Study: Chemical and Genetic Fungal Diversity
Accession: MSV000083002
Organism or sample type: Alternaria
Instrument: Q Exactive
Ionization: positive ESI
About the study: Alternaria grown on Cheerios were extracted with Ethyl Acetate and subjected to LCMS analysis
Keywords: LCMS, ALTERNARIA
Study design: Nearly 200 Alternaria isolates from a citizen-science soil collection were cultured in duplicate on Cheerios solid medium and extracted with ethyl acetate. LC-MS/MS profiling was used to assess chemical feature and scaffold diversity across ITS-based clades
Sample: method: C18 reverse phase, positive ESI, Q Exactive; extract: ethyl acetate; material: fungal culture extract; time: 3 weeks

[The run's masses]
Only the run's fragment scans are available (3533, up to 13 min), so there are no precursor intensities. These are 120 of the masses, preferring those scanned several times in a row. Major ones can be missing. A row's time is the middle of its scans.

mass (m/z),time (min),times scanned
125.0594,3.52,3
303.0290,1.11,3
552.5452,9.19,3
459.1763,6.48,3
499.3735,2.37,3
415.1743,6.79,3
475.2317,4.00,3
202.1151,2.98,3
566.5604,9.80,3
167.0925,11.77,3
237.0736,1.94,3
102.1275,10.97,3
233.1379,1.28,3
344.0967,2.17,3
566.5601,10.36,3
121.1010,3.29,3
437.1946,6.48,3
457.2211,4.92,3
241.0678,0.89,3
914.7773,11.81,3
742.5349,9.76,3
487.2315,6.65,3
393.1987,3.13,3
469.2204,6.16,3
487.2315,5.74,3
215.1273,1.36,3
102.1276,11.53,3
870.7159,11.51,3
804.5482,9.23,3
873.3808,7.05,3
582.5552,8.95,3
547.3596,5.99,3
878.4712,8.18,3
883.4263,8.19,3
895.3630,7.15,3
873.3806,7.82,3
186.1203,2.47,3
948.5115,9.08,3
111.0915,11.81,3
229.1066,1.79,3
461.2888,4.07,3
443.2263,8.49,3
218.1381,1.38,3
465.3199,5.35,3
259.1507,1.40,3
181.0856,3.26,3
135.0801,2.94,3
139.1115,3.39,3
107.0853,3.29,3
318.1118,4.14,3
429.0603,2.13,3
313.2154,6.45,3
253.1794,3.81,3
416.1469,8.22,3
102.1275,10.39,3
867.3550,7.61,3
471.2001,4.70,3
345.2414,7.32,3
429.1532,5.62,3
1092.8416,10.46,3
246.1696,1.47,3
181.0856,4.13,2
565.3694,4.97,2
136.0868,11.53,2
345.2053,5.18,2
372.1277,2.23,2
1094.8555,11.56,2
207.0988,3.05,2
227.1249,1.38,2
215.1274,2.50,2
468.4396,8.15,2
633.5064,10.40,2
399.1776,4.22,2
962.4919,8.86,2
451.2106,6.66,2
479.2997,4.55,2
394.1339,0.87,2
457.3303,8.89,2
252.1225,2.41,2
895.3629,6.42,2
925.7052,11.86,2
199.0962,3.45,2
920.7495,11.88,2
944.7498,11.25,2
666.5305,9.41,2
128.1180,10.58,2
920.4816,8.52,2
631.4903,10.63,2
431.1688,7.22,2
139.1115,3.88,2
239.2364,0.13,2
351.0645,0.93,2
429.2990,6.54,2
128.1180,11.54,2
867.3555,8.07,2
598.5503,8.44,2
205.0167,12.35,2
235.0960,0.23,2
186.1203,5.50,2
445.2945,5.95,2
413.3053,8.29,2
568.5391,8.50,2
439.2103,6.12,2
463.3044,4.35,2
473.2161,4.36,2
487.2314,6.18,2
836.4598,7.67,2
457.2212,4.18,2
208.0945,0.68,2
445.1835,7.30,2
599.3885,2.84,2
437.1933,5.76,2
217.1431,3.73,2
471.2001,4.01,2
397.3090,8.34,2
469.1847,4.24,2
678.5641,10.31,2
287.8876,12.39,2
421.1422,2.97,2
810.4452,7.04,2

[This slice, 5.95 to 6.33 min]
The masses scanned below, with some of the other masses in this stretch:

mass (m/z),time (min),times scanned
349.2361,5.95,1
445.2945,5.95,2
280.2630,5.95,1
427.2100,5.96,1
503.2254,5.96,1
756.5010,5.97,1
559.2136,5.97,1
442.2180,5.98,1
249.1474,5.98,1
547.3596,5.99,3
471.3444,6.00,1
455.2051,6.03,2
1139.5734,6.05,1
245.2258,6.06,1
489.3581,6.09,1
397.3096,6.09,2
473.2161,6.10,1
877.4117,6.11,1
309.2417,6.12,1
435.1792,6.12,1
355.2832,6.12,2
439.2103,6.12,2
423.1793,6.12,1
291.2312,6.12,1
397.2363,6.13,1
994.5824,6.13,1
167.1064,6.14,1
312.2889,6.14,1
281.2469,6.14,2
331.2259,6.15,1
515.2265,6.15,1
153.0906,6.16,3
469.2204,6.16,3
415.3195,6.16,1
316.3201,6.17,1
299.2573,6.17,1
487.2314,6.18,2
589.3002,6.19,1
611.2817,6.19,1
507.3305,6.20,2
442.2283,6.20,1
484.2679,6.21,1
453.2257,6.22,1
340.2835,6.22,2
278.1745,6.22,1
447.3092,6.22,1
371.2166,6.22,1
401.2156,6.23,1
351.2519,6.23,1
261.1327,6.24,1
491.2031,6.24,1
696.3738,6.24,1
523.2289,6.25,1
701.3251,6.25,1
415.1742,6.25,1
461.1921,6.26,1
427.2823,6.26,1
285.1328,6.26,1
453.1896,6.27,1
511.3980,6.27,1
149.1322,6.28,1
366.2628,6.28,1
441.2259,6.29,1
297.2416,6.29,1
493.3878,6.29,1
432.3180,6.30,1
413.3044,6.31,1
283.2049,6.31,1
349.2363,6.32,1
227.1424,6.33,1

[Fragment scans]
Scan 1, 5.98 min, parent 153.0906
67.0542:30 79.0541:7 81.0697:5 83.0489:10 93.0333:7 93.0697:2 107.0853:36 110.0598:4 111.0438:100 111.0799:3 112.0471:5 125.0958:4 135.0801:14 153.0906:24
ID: Composition C9H13O2+; not identified further. Confidence 0.99.
Assigned peaks:
  153.0906 precursor
  135.0801 C9H11O+
  111.0438 C6H7O2+
  107.0853 C8H11+
  93.0333 C6H5O+
  83.0489 C5H7O+
  81.0697 C6H9+
  79.0541 C6H7+
  67.0542 C5H7+

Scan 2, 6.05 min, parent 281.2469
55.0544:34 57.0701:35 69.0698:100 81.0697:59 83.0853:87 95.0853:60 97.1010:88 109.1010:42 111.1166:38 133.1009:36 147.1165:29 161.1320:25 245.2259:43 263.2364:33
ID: Composition C18H33O2+; not identified further. Confidence 1.00.
Assigned peaks:
  263.2364 C18H31O+
  245.2259 C18H29+
  147.1165 C11H15+
  133.1009 C10H13+
  111.1166 C8H15+
  109.1010 C8H13+
  97.1010 C7H13+
  95.0853 C7H11+
  83.0853 C6H11+
  81.0697 C6H9+
  69.0698 C5H9+
  57.0701 C4H9+
  55.0544 C4H7+

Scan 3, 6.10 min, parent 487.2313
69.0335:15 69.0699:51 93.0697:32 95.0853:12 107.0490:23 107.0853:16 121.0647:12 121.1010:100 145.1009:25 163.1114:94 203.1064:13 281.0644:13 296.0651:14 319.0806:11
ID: Ion C27H35O8+, likely [M+H]+ of C27H34O8; structure open. Confidence 0.76.
Assigned peaks:
  319.0806 C16H15O7+
  281.0644 C13H13O7+
  203.1064 C13H15O2+
  163.1114 C11H15O+
  145.1009 C11H13+
  121.0647 C8H9O+
  107.0853 C8H11+
  107.0490 C7H7O+
  95.0853 C7H11+
  93.0697 C7H9+
  69.0699 C5H9+
  69.0335 C4H5O+

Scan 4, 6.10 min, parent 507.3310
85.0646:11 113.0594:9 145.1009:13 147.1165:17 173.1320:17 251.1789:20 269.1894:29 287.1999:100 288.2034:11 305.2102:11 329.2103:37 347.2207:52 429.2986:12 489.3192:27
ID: Composition C29H47O7+; not identified further. Confidence 1.00.
Assigned peaks:
  489.3192 C29H45O6+
  429.2986 C27H41O4+
  347.2207 C21H31O4+
  329.2103 C21H29O3+
  305.2102 C19H29O3+
  287.1999 C19H27O2+
  269.1894 C19H25O+
  251.1789 C19H23+
  173.1320 C13H17+
  147.1165 C11H15+
  145.1009 C11H13+
  113.0594 C6H9O2+
  85.0646 C5H9O+

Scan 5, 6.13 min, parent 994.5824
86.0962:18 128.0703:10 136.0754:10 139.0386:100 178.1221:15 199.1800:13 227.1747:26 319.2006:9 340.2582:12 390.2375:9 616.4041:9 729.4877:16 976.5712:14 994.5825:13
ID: Mass differences fit H2O to 976.5712. By mass alone: 139.0386 C7H7O3+, 136.0754 C8H10NO+, 128.0703 C6H10NO2+, 86.0962 C5H12N+. Often a marker: 86.0962 (leucine or isoleucine immonium); isomers are possible. Formula: undetermined. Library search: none.

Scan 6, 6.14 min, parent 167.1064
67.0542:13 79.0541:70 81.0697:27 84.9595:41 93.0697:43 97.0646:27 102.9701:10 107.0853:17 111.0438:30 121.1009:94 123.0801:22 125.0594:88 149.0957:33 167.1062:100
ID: Composition C10H15O2+; not identified further. Confidence 1.00.
Assigned peaks:
  167.1062 precursor
  149.0957 C10H13O+
  125.0594 C7H9O2+
  123.0801 C8H11O+
  111.0438 C6H7O2+
  107.0853 C8H11+
  97.0646 C6H9O+
  93.0697 C7H9+
  81.0697 C6H9+
  79.0541 C6H7+
  67.0542 C5H7+

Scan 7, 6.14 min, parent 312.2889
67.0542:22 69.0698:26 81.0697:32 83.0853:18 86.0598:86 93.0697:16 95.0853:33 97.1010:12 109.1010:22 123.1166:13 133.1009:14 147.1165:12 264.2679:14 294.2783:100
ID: Tentatively the lipid SPB 19:2;O2 (C19H37NO2, [M+H]+). Confidence 0.88.
Assigned peaks:
  294.2783 C19H36NO+
  264.2679 C18H34N+
  147.1165 C11H15+
  133.1009 C10H13+
  123.1166 C9H15+
  109.1010 C8H13+
  97.1010 C7H13+
  95.0853 C7H11+
  93.0697 C7H9+
  86.0598 C4H8NO+
  83.0853 C6H11+
  81.0697 C6H9+
  69.0698 C5H9+
  67.0542 C5H7+

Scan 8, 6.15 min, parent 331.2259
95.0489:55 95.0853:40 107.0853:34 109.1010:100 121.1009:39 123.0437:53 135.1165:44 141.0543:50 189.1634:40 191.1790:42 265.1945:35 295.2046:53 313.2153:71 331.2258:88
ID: Composition C21H31O3+; not identified further. Confidence 1.00. Likely class: Prenol lipids.
Assigned peaks:
  331.2258 precursor
  313.2153 C21H29O2+
  295.2046 C21H27O+
  265.1945 C20H25+
  191.1790 C14H23+
  189.1634 C14H21+
  141.0543 C7H9O3+
  135.1165 C10H15+
  123.0437 C7H7O2+
  109.1010 C8H13+
  107.0853 C8H11+
  95.0853 C7H11+
  95.0489 C6H7O+

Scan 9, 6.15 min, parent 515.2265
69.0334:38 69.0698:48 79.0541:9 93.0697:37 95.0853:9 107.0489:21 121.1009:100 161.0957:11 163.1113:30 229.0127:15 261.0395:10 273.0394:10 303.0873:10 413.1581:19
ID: Best ion formula, uncertain: C28H35O9+. Confidence 0.82.
Assigned peaks:
  413.1581 C23H25O7+
  273.0394 C14H9O6+
  261.0395 C13H9O6+
  163.1113 C11H15O+
  161.0957 C11H13O+
  107.0489 C7H7O+
  95.0853 C7H11+
  93.0697 C7H9+
  79.0541 C6H7+
  69.0698 C5H9+
  69.0334 C4H5O+

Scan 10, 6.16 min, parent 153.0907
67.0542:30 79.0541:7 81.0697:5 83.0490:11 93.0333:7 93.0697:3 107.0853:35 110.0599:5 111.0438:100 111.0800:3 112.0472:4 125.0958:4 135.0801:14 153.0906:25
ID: Composition C9H13O2+; not identified further. Confidence 0.99.
Assigned peaks:
  153.0906 precursor
  135.0801 C9H11O+
  125.0958 C8H13O+
  111.0438 C6H7O2+
  107.0853 C8H11+
  93.0333 C6H5O+
  83.0490 C5H7O+
  81.0697 C6H9+
  79.0541 C6H7+
  67.0542 C5H7+

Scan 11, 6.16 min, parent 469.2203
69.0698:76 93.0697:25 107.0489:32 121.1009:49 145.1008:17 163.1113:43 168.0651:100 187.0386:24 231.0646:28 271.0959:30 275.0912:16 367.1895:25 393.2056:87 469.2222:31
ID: Composition C27H33O7+; not identified further. Confidence 0.93.
Assigned peaks:
  469.2222 precursor
  393.2056 C25H29O4+
  367.1895 C23H27O4+
  275.0912 C15H15O5+
  271.0959 C16H15O4+
  231.0646 C13H11O4+
  187.0386 C11H7O3+
  163.1113 C11H15O+
  145.1008 C11H13+
  107.0489 C7H7O+
  93.0697 C7H9+
  69.0698 C5H9+

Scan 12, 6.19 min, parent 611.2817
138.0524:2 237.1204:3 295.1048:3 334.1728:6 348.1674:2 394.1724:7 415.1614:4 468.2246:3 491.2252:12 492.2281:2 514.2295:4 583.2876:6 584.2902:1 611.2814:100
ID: Best ion formula, uncertain: C33H40N4NaO6+. Confidence 0.58.
Assigned peaks:
  611.2814 precursor
  583.2876 C32H40N4NaO5+
  514.2295 C28H33N3NaO5+
  491.2252 C25H32N4NaO5+
  468.2246 C27H31N3NaO3+
  394.1724 C20H25N3NaO4+
  348.1674 C19H23N3NaO2+
  334.1728 C15H25N3NaO4+
  295.1048 C15H16N2NaO3+
  237.1204 C10H18N2NaO3+
  138.0524 C5H9NNaO2+
Possible structures for C33H40N4O6 [M+Na]+ (probability):
  CC(C)C1NC(=O)C2CCCN2C(=O)C(Cc2ccccc2)NC(=O)C(Cc2ccccc2)OC(=O)C2CCCN2C1=O (in silico), p=0.13
  other, p=0.87

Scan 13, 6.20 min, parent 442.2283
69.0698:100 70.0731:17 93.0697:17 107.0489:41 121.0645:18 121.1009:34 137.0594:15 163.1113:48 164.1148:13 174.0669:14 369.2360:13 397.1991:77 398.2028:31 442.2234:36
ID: By mass alone: 163.1113 C11H15O+, 137.0594 C8H9O2+, 121.0645 C8H9O+, 107.0489 C7H7O+, 93.0697 C7H9+, 69.0698 C5H9+. Formula: undetermined. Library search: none.

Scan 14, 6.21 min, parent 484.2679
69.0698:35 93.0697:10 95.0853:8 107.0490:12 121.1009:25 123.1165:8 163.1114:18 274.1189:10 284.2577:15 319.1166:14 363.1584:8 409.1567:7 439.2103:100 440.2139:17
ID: Best ion formula, uncertain: C26H39NNaO6+. A better scan would help confirm this. Confidence 0.66.
Assigned peaks:
  319.1166 C17H19O6+
  284.2577 C17H34NO2+
  163.1114 C11H15O+
  123.1165 C9H15+
  107.0490 C7H7O+
  95.0853 C7H11+
  93.0697 C7H9+
  69.0698 C5H9+

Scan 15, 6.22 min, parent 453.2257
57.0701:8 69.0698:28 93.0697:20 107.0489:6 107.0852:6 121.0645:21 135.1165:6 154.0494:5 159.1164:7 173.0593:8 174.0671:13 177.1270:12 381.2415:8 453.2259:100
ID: Ion C27H33O6+, likely [M+H]+ of C27H32O6; structure open. Confidence 0.78.
Assigned peaks:
  453.2259 precursor
  381.2415 C25H33O3+
  177.1270 C12H17O+
  174.0671 C11H10O2+•
  173.0593 C11H9O2+
  159.1164 C12H15+
  135.1165 C10H15+
  121.0645 C8H9O+
  107.0852 C8H11+
  107.0489 C7H7O+
  93.0697 C7H9+
  69.0698 C5H9+
  57.0701 C4H9+
Possible structures for C27H32O6 [M+H]+ (probability):
  CCCCCC=CC=CC=CC(=O)C1C(=O)OC2(C)C(=O)C=C3C=C(CC(C)O)OC=C3C12, p=0.17
  CCC(C)C=C(C)C=CC=CC(=O)C1C(=O)OC2(C)C(=O)C=C3C=C(CC(C)O)OC=C3C12 (in silico), p=0.05
  other, p=0.78

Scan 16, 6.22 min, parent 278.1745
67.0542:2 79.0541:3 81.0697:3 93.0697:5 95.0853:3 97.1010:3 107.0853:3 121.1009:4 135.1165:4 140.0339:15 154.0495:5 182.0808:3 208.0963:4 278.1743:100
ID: Ion C16H24NO3+, likely [M+H]+ of C16H23NO3; structure open. Confidence 0.89.
Assigned peaks:
  278.1743 precursor
  208.0963 C11H14NO3+
  182.0808 C9H12NO3+
  154.0495 C7H8NO3+
  140.0339 C6H6NO3+
  135.1165 C10H15+
  107.0853 C8H11+
  97.1010 C7H13+
  95.0853 C7H11+
  93.0697 C7H9+
  81.0697 C6H9+
  79.0541 C6H7+
  67.0542 C5H7+
Possible structures for C16H23NO3 [M+H]+ (probability):
  Cordypyridone B, C=CC1(C)CC(C)CC(C)C1c1c(O)ccn(O)c1=O, p=0.33
  CC1CC(C)C2c3c(ccn(O)c3=O)OC(C)C2(C)C1, p=0.16
  C=CCC1CC(C)CC(C)C1c1c(O)ccn(O)c1=O, p=0.12
  Hypocrellutin A, CC1CC(C)C2c3c(ccn(O)c3=O)OC(C)(C1)C2C, p=0.10
  other, p=0.29

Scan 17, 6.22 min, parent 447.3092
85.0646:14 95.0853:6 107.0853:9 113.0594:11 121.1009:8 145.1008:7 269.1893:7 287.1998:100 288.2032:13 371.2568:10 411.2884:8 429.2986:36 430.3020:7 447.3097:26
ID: Composition C27H43O5+; not identified further. Confidence 1.00.
Assigned peaks:
  447.3097 precursor
  429.2986 C27H41O4+
  411.2884 C27H39O3+
  371.2568 C24H35O3+
  287.1998 C19H27O2+
  269.1893 C19H25O+
  145.1008 C11H13+
  113.0594 C6H9O2+
  107.0853 C8H11+
  95.0853 C7H11+
  85.0646 C5H9O+

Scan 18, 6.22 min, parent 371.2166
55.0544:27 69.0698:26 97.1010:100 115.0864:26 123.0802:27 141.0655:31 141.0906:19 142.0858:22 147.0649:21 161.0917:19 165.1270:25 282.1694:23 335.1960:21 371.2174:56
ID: Best formula C18H30N2O6 as [M+H]+; not identified further.
Assigned peaks:
  371.2174 precursor
  335.1960 C18H27N2O4+
  282.1694 C15H24NO4+
  165.1270 C11H17O+
  161.0917 C6H13N2O3+
  147.0649 C6H11O4+
  142.0858 C7H12NO2+
  141.0906 C8H13O2+
  141.0655 C6H9N2O2+
  123.0802 C8H11O+
  115.0864 C5H11N2O+
  97.1010 C7H13+
  69.0698 C5H9+
  55.0544 C4H7+

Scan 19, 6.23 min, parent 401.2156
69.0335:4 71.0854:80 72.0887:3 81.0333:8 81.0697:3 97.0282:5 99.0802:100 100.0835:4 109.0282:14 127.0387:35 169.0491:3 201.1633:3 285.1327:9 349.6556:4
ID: Ion C20H33O8+, likely [M+H]+ of C20H32O8; structure open. Confidence 0.72.
Assigned peaks:
  285.1327 C14H21O6+
  127.0387 C6H7O3+
  109.0282 C6H5O2+
  99.0802 C6H11O+
  97.0282 C5H5O2+
  81.0333 C5H5O+
  71.0854 C5H11+

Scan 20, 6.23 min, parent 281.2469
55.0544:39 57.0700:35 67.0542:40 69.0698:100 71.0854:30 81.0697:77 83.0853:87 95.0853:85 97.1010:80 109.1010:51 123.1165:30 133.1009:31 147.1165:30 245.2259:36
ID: Composition C18H33O2+; not identified further. Confidence 1.00. Likely class: Fatty Acyls.
Assigned peaks:
  245.2259 C18H29+
  147.1165 C11H15+
  133.1009 C10H13+
  123.1165 C9H15+
  109.1010 C8H13+
  97.1010 C7H13+
  95.0853 C7H11+
  83.0853 C6H11+
  81.0697 C6H9+
  71.0854 C5H11+
  69.0698 C5H9+
  67.0542 C5H7+
  57.0700 C4H9+
  55.0544 C4H7+

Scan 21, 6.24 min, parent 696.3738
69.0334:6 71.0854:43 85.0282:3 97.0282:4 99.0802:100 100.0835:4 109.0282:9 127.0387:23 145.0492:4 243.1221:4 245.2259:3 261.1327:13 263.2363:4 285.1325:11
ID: By mass alone: 127.0387 C6H7O3+, 109.0282 C6H5O2+, 99.0802 C6H11O+, 71.0854 C5H11+, 69.0334 C4H5O+. Formula candidates: C39H54NO10+ 0.15. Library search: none.

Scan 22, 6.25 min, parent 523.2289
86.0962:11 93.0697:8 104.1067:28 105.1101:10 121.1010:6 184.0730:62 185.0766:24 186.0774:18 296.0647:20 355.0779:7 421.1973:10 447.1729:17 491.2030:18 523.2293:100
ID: Mass differences fit CH4O to 491.2030. By mass alone: 104.1067 C5H14NO+, 93.0697 C7H9+, 86.0962 C5H12N+. Often a marker: 104.1067 (choline); isomers are possible. Formula: undetermined. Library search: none.

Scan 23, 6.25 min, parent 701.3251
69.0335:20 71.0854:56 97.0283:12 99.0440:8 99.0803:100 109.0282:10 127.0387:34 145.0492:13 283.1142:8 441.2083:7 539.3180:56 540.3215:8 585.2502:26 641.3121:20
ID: By mass alone: 145.0492 C6H9O4+, 127.0387 C6H7O3+, 109.0282 C6H5O2+, 99.0803 C6H11O+, 99.0440 C5H7O2+, 97.0283 C5H5O2+, 71.0854 C5H11+, 69.0335 C4H5O+. Formula: undetermined. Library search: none.

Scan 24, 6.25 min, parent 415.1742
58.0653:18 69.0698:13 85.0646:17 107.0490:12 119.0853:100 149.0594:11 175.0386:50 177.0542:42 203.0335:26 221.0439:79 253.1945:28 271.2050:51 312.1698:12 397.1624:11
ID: Best ion formula, uncertain: C23H27O7+. A better scan would help confirm this. Confidence 0.75.
Assigned peaks:
  397.1624 C23H25O6+
  253.1945 C19H25+
  221.0439 C11H9O5+
  203.0335 C11H7O4+
  177.0542 C10H9O3+
  175.0386 C10H7O3+
  149.0594 C9H9O2+
  119.0853 C9H11+
  107.0490 C7H7O+
  85.0646 C5H9O+
  69.0698 C5H9+

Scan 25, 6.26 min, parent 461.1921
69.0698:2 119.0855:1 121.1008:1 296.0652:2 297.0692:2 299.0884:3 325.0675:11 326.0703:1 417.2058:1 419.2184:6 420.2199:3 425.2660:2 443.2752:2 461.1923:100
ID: Best ion formula, uncertain: C26H30NaO6+. A better scan would help confirm this. Confidence 0.76.
Assigned peaks:
  461.1923 precursor
  325.0675 C16H14NaO6+
  299.0884 C15H16NaO5+
  296.0652 C15H13NaO5+•
  119.0855 C9H11+
  69.0698 C5H9+

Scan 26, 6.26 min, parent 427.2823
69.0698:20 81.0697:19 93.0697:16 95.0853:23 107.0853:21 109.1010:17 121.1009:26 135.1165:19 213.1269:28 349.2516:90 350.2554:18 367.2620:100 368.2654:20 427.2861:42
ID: Composition C27H39O4+; not identified further. Confidence 0.99.
Assigned peaks:
  427.2861 precursor
  367.2620 C25H35O2+
  349.2516 C25H33O+
  213.1269 C15H17O+
  135.1165 C10H15+
  109.1010 C8H13+
  107.0853 C8H11+
  95.0853 C7H11+
  93.0697 C7H9+
  81.0697 C6H9+
  69.0698 C5H9+

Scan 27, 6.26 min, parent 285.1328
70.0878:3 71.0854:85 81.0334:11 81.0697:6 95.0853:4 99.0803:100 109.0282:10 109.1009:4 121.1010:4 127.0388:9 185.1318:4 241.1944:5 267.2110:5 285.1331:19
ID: Best ion formula, uncertain: C14H21O6+. Confidence 0.82.
Assigned peaks:
  285.1331 precursor
  127.0388 C6H7O3+
  109.0282 C6H5O2+
  99.0803 C6H11O+
  95.0853 C7H11+
  81.0697 C6H9+
  81.0334 C5H5O+
  71.0854 C5H11+
Possible structures for C14H20O6 [M+H]+ (probability):
  CC(=O)OC1COC2C1OC1OC3(CCCCC3)OC12, p=0.13
  other, p=0.87

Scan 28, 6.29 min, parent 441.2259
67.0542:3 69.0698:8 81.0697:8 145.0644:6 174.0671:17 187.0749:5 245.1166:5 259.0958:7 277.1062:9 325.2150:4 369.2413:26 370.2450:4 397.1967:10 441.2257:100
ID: Ion C26H33O6+, likely [M+H]+ of C26H32O6; structure open. Confidence 0.75.
Assigned peaks:
  441.2257 precursor
  369.2413 C24H33O3+
  325.2150 C22H29O2+
  277.1062 C15H17O5+
  259.0958 C15H15O4+
  245.1166 C15H17O3+
  187.0749 C12H11O2+
  174.0671 C11H10O2+•
  145.0644 C10H9O+
  81.0697 C6H9+
  69.0698 C5H9+
  67.0542 C5H7+

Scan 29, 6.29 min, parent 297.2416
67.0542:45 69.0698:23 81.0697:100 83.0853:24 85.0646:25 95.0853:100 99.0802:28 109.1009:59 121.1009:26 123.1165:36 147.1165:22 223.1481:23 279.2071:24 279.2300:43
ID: Tentatively the lipid FA 18:1;O2 (C18H34O4, [M+H-H2O]+). Confidence 0.54.
Assigned peaks:
  147.1165 C11H15+
  123.1165 C9H15+
  109.1009 C8H13+
  99.0802 C6H11O+
  95.0853 C7H11+
  85.0646 C5H9O+
  83.0853 C6H11+
  81.0697 C6H9+
  69.0698 C5H9+
  67.0542 C5H7+

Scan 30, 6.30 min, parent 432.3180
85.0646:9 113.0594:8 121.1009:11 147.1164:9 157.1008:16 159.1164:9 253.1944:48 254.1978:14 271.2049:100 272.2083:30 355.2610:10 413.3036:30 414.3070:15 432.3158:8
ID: Ion C27H43O4+, likely [M+H]+ of C27H42O4; structure open. The selected precursor is its M+1 isotope peak. Confidence 0.80.

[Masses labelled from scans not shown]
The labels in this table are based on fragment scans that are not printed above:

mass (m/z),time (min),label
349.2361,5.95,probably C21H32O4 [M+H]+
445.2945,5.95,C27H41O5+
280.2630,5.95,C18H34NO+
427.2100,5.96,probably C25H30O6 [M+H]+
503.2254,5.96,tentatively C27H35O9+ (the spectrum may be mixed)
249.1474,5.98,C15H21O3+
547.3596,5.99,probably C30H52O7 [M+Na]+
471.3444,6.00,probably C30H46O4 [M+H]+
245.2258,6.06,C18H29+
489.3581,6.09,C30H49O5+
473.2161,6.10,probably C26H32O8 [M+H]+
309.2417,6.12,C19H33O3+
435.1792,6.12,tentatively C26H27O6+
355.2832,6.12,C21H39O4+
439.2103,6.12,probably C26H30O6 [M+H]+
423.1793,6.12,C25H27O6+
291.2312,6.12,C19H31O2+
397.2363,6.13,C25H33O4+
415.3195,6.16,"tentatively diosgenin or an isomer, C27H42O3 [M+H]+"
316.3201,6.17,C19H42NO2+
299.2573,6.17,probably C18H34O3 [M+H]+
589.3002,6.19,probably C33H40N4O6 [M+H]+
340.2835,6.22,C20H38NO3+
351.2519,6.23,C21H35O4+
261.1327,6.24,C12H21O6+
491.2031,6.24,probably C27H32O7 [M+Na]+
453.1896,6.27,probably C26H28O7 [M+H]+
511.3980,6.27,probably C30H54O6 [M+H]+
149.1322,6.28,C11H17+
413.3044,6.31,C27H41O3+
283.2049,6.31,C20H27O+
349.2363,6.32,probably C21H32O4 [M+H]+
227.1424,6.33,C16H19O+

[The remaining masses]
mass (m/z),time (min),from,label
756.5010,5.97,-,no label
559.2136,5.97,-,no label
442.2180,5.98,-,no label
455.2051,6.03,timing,probably [M+H-H2O]+ of the molecule that gives 473.2161 (C26H32O8)
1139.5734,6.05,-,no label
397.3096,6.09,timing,probably [M+H-H2O]+ of the molecule that gives 415.3195 (tentatively diosgenin or an isomer)
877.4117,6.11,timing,probably [2M+H]+ of the molecule that gives 439.2103 (C26H30O6)
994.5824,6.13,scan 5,no label
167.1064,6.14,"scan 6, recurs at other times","C10H15O2+ (perhaps background, or a peak's tail)"
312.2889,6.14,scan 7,"tentatively SPB 19:2;O2, C19H37NO2 [M+H]+"
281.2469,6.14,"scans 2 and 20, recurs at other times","C18H33O2+ (perhaps background, or a peak's tail)"
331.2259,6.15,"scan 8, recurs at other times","C21H31O3+ (perhaps background, or a peak's tail)"
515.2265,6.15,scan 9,tentatively C28H35O9+
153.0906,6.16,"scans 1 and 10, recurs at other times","C9H13O2+ (perhaps background, or a peak's tail)"
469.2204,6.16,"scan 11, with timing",probably [M+H]+ of the molecule that gives 491.2031 (C27H32O7)
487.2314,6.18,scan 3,probably C27H34O8 [M+H]+
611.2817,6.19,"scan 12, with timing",probably [M+Na]+ of the molecule that gives 589.3002 (C33H40N4O6)
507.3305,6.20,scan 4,C29H47O7+
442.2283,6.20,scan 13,no label
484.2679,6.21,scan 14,tentatively C26H39NNaO6+
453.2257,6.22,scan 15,probably C27H32O6 [M+H]+
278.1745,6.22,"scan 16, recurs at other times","probably C16H23NO3 [M+H]+ (perhaps background, or a peak's tail)"
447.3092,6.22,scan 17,C27H43O5+
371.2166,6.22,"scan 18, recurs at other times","probably C18H30N2O6 [M+H]+ (perhaps background, or a peak's tail)"
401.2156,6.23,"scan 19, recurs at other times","probably C20H32O8 [M+H]+ (perhaps background, or a peak's tail)"
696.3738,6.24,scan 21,no label
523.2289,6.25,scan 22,no label
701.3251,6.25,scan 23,no label
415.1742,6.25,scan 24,tentatively C23H27O7+
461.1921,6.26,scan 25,tentatively C26H30NaO6+
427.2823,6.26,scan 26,C27H39O4+
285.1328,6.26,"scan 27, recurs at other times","tentatively C14H21O6+ (perhaps background, or a peak's tail)"
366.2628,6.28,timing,probably [M+NH4]+ of the molecule that gives 349.2363 (C21H32O4)
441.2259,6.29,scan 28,probably C26H32O6 [M+H]+
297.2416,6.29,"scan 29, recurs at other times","tentatively FA 18:1;O2, C18H34O4 [M+H-H2O]+ (perhaps background, or a peak's tail)"
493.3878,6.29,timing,probably [M+H-H2O]+ of the molecule that gives 511.3980 (C30H54O6)
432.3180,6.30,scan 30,perhaps an isotope peak of C27H43O4+

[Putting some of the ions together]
- At 6.10 min, 2 masses probably come from one molecule, C26H32O8: 473.2161 [M+H]+ and 455.2051 [M+H-H2O]+.
- At 6.12 min, 2 masses probably come from one molecule, C26H30O6: 439.2103 [M+H]+ and 877.4117 [2M+H]+.
- At 6.16 min, 2 masses probably come from one molecule, tentatively diosgenin or an isomer (C27H42O3): 415.3195 [M+H]+ and 397.3096 [M+H-H2O]+.
- At 6.19 min, 2 masses probably come from one molecule, C33H40N4O6: 589.3002 [M+H]+ and 611.2817 [M+Na]+.
- At 6.24 min, 2 masses probably come from one molecule, C27H32O7: 491.2031 [M+Na]+ and 469.2204 [M+H]+.
- At 6.27 min, 2 masses probably come from one molecule, C30H54O6: 511.3980 [M+H]+ and 493.3878 [M+H-H2O]+.
- At 6.32 min, 2 masses probably come from one molecule, C21H32O4: 349.2363 [M+H]+ and 366.2628 [M+NH4]+.